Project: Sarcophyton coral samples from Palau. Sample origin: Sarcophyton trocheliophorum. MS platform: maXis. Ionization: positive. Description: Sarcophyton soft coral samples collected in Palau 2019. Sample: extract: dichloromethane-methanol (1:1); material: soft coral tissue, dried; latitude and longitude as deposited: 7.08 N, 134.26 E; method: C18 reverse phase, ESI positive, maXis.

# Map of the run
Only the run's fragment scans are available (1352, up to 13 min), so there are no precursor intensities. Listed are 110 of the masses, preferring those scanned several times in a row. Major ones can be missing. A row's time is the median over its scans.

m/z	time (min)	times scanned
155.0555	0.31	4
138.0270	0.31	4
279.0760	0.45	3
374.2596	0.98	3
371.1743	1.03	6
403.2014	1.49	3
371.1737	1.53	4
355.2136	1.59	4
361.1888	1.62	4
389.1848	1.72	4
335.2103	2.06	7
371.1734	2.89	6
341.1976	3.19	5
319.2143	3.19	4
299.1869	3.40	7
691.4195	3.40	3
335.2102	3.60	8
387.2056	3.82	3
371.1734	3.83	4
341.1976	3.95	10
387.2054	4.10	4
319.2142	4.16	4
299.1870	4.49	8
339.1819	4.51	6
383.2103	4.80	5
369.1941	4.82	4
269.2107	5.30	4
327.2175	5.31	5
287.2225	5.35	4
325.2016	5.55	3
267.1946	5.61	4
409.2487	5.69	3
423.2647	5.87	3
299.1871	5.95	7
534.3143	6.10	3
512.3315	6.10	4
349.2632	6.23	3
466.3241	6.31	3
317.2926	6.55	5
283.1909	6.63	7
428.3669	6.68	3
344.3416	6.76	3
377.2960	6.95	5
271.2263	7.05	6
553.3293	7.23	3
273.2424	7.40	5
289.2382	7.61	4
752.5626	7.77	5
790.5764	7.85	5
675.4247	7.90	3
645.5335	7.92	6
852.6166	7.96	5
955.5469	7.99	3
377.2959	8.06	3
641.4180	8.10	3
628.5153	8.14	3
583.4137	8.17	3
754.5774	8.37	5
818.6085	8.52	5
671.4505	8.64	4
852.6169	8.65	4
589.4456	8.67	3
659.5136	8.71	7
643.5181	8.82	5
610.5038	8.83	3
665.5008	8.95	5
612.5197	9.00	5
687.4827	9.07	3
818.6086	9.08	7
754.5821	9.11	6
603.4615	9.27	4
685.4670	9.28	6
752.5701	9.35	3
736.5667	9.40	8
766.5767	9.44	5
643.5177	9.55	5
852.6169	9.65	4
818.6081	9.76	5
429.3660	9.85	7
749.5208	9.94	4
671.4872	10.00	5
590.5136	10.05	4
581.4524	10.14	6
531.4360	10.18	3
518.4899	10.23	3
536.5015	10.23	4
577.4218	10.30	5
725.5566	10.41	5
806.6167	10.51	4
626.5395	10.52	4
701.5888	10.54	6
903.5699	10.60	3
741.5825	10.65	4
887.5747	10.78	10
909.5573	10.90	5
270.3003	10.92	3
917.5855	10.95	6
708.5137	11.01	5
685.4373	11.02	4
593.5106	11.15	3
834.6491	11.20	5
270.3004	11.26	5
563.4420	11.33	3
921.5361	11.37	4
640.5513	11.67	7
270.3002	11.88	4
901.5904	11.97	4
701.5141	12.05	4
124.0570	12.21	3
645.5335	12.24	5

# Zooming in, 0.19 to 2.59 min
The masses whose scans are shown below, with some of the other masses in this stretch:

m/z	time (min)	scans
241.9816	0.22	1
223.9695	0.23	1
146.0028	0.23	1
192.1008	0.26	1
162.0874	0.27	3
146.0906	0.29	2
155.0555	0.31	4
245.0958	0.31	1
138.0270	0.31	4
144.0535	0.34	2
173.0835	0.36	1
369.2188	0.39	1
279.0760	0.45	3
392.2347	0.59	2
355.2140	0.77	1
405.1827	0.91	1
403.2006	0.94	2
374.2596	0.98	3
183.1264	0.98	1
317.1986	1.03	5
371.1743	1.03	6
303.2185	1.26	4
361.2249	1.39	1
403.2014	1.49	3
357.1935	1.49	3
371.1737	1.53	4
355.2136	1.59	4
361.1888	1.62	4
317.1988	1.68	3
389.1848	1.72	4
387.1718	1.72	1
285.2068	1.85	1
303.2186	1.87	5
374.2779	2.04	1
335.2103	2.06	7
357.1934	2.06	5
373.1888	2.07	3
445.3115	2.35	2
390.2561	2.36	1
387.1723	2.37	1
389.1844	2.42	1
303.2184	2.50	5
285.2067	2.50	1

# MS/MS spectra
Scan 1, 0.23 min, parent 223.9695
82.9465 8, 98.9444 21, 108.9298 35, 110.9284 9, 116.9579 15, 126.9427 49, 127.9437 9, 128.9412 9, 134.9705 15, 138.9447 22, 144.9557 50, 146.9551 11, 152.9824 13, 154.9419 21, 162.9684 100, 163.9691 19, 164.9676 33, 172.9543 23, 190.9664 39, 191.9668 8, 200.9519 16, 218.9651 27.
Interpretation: Reads as inorganic or metal-containing ion.

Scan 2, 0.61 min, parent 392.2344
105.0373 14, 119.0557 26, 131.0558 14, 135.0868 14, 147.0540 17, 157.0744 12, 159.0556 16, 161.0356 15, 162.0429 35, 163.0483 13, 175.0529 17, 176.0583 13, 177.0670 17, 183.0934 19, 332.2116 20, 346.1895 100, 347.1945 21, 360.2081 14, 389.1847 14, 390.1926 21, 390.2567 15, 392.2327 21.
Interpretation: Precursor loses CH4O to 360.2081, C2H4O2 to 332.2116. No confident formula. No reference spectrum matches.

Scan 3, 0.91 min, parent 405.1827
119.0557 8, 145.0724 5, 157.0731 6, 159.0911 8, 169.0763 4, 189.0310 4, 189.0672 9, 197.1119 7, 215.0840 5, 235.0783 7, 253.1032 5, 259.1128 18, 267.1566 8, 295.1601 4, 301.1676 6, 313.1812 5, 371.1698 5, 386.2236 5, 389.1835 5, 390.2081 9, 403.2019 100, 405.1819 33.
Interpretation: Best ion formula, uncertain: C24H25N2O4+. A better scan would help confirm this. Some main peaks are unassigned, so the spectrum may be mixed.

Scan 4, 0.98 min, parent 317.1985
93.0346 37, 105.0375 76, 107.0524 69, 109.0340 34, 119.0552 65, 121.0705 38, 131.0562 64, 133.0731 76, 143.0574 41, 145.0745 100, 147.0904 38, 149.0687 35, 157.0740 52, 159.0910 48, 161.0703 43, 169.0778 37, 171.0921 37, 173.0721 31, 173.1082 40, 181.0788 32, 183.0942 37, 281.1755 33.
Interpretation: Fragments with one fitting formula: 171.0921 C11H11N2+. No confident formula. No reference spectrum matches.

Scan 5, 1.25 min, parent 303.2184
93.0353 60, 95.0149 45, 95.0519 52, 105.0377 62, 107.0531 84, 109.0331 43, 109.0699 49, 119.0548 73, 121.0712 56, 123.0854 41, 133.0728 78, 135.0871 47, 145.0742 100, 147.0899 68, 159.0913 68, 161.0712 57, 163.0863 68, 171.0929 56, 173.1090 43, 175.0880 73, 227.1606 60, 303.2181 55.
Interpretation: No confident formula. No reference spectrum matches.

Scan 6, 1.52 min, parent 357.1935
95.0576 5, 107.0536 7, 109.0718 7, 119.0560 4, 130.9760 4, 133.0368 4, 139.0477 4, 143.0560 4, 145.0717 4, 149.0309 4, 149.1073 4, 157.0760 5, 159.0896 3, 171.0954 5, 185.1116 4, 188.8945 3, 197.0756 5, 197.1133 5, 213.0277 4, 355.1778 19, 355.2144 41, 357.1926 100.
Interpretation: Fragments with one fitting formula: 157.0760 C10H9N2+, 149.1073 C9H13N2+. No confident formula. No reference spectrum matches.

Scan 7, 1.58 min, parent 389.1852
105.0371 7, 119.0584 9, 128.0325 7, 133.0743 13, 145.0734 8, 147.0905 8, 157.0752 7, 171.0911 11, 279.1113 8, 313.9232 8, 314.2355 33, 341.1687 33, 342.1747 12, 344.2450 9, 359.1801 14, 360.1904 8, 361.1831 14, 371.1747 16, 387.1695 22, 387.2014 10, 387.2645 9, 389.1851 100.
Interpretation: Best ion formula, uncertain: C19H26ClN6O+. A better scan would help confirm this.

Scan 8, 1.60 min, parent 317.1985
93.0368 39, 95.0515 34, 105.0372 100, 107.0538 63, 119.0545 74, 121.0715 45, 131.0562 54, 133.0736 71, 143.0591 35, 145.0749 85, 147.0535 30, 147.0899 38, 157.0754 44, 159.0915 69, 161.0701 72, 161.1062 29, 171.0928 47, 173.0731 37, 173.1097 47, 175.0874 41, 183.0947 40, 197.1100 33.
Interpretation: No confident formula. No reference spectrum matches.

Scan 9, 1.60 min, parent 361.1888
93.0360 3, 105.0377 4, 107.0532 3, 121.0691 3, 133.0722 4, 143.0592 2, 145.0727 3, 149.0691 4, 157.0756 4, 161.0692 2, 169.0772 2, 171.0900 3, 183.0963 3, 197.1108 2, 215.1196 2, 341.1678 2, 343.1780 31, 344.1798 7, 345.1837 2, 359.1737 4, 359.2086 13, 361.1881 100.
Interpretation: Best ion formula, uncertain: C21H26N2NaO2+.
Fragment ions: 361.1881 C21H26N2NaO2+ (precursor); 343.1780 C21H24N2NaO+ (loss of H2O); 171.0900 C9H12N2Na+ (loss of C12H14O2); 161.0692 C7H10N2NaO+; 157.0756 C10H9N2+; 149.0691 C6H10N2NaO+; 145.0727 C7H10N2Na+

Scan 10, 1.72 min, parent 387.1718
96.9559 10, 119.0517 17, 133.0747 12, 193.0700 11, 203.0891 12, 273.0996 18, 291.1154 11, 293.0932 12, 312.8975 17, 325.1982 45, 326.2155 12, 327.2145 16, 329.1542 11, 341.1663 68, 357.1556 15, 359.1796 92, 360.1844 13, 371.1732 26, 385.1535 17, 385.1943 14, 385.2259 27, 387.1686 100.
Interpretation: Best ion formula, uncertain: C24H23N2O3+. A better scan would help confirm this.

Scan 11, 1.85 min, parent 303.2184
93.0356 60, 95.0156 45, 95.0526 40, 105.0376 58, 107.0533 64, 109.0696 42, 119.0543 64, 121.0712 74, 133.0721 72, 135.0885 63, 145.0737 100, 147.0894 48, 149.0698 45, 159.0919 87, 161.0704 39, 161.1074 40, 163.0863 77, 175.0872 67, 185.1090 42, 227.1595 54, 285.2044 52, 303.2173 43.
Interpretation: Fragments with one fitting formula: 161.1074 C10H13N2+. No confident formula. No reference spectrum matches.

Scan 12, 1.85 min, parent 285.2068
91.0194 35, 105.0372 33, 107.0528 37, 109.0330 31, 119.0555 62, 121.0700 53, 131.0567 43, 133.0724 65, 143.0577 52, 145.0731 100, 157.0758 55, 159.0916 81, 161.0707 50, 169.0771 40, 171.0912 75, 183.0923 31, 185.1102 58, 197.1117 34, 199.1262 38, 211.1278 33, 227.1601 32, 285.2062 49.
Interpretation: Fragments with one fitting formula: 171.0912 C11H11N2+, 157.0758 C10H9N2+. No confident formula. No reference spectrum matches.

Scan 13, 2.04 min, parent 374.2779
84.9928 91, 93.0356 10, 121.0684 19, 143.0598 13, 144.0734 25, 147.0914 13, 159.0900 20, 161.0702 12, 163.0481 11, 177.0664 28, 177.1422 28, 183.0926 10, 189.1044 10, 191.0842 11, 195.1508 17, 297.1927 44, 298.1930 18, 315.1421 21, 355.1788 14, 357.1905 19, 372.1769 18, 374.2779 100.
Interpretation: Fragments with one fitting formula: 143.0598 C9H7N2+. No confident formula. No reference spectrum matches.

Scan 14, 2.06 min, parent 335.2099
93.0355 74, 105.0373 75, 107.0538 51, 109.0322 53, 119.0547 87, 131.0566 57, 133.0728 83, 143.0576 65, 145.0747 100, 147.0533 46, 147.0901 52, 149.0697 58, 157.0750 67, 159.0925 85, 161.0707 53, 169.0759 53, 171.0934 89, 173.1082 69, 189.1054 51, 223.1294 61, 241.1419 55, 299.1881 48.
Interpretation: Precursor loses 2 H2O to 299.1881. No confident formula. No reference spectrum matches.

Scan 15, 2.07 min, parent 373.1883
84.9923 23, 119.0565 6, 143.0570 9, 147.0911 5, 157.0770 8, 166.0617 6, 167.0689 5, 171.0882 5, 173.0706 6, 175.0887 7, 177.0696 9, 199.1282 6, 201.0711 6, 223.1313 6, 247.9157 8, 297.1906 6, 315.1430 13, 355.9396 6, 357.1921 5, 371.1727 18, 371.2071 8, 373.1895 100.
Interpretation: No confident formula. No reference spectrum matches.

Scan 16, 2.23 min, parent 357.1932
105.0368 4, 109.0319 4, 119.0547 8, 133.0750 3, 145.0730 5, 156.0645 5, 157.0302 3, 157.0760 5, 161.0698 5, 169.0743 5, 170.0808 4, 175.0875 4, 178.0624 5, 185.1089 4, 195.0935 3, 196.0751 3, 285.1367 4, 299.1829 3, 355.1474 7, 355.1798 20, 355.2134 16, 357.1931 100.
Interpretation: Fragments with one fitting formula: 157.0760 C10H9N2+. No confident formula. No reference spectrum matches.

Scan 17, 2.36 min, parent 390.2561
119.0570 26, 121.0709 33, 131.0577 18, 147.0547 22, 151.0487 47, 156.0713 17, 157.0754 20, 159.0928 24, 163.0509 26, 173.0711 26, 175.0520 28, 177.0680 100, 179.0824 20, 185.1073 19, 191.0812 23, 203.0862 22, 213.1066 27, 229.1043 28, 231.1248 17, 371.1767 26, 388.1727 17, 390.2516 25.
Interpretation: Fragments with one fitting formula: 157.0754 C10H9N2+. No confident formula. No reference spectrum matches.

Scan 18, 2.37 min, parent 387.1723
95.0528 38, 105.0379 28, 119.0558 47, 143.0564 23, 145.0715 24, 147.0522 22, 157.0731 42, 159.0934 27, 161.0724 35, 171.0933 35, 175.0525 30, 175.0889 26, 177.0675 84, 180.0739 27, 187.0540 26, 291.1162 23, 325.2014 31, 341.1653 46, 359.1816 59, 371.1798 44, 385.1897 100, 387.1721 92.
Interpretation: Precursor loses CH2O2 to 341.1653. No confident formula. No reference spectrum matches.

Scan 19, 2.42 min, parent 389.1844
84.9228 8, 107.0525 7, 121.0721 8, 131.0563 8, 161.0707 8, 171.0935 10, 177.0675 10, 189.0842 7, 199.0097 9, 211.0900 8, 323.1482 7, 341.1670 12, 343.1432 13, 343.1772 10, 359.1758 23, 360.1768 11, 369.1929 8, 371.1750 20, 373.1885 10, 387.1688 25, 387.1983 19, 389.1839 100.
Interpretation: Precursor loses CH2O2 to 343.1772. No confident formula. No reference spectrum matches.

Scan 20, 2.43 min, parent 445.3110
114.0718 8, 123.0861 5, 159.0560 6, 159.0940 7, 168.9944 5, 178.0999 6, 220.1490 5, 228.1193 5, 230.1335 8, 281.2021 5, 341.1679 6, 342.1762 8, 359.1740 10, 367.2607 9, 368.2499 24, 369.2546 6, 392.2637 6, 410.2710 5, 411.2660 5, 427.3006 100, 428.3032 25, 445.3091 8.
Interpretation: Best ion formula, uncertain: C31H41O2+.
Fragment ions: 445.3091 C31H41O2+ (precursor); 427.3006 C31H39O+ (loss of H2O); 368.2499 C28H32+•

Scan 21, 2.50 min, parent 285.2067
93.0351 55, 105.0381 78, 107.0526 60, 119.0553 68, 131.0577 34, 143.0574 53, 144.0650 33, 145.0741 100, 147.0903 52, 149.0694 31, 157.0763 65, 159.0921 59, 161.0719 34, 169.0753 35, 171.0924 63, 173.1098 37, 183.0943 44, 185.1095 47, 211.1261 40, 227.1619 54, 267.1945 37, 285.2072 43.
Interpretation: Precursor loses H2O to 267.1945. Fragments with one fitting formula: 157.0763 C10H9N2+. No confident formula. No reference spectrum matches.

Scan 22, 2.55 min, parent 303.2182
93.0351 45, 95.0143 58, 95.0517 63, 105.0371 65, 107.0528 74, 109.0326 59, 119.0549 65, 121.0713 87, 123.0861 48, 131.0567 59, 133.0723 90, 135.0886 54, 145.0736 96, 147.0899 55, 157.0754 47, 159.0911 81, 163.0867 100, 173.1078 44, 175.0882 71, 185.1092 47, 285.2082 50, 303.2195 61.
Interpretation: Precursor loses H2O to 285.2082. Fragments with one fitting formula: 173.1078 C11H13N2+, 157.0754 C10H9N2+. No confident formula. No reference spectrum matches.

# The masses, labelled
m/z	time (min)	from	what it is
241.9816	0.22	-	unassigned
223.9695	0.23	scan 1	probably an inorganic or metal-containing ion
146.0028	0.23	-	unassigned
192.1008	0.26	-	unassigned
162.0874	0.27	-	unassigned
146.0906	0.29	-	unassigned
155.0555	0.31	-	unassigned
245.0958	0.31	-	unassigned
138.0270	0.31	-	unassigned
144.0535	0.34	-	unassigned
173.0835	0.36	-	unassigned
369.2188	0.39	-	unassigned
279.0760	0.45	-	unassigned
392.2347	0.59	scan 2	unassigned
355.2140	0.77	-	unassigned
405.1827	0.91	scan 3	tentatively C24H25N2O4+ (the spectrum may be mixed)
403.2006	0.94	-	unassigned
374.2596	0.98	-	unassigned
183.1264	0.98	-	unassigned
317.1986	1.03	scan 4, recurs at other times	unassigned (perhaps background, or a peak's tail)
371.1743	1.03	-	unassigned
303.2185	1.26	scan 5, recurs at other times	unassigned (perhaps background, or a peak's tail)
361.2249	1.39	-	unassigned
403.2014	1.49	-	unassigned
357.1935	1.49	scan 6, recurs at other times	unassigned (perhaps background, or a peak's tail)
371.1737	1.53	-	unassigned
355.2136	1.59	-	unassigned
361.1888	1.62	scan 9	tentatively C21H26N2NaO2+
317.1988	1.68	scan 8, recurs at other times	unassigned (perhaps background, or a peak's tail)
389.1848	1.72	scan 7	tentatively C19H26ClN6O+
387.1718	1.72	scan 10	tentatively C24H23N2O3+
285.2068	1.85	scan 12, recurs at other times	unassigned (perhaps background, or a peak's tail)
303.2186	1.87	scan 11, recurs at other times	unassigned (perhaps background, or a peak's tail)
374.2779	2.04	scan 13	unassigned
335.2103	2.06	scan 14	unassigned
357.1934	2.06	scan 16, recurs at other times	unassigned (perhaps background, or a peak's tail)
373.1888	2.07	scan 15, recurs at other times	unassigned (perhaps background, or a peak's tail)
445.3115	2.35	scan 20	tentatively C31H41O2+
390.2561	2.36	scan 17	unassigned
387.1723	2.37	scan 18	unassigned
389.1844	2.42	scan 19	unassigned
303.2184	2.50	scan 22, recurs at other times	unassigned (perhaps background, or a peak's tail)
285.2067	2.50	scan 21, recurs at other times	unassigned (perhaps background, or a peak's tail)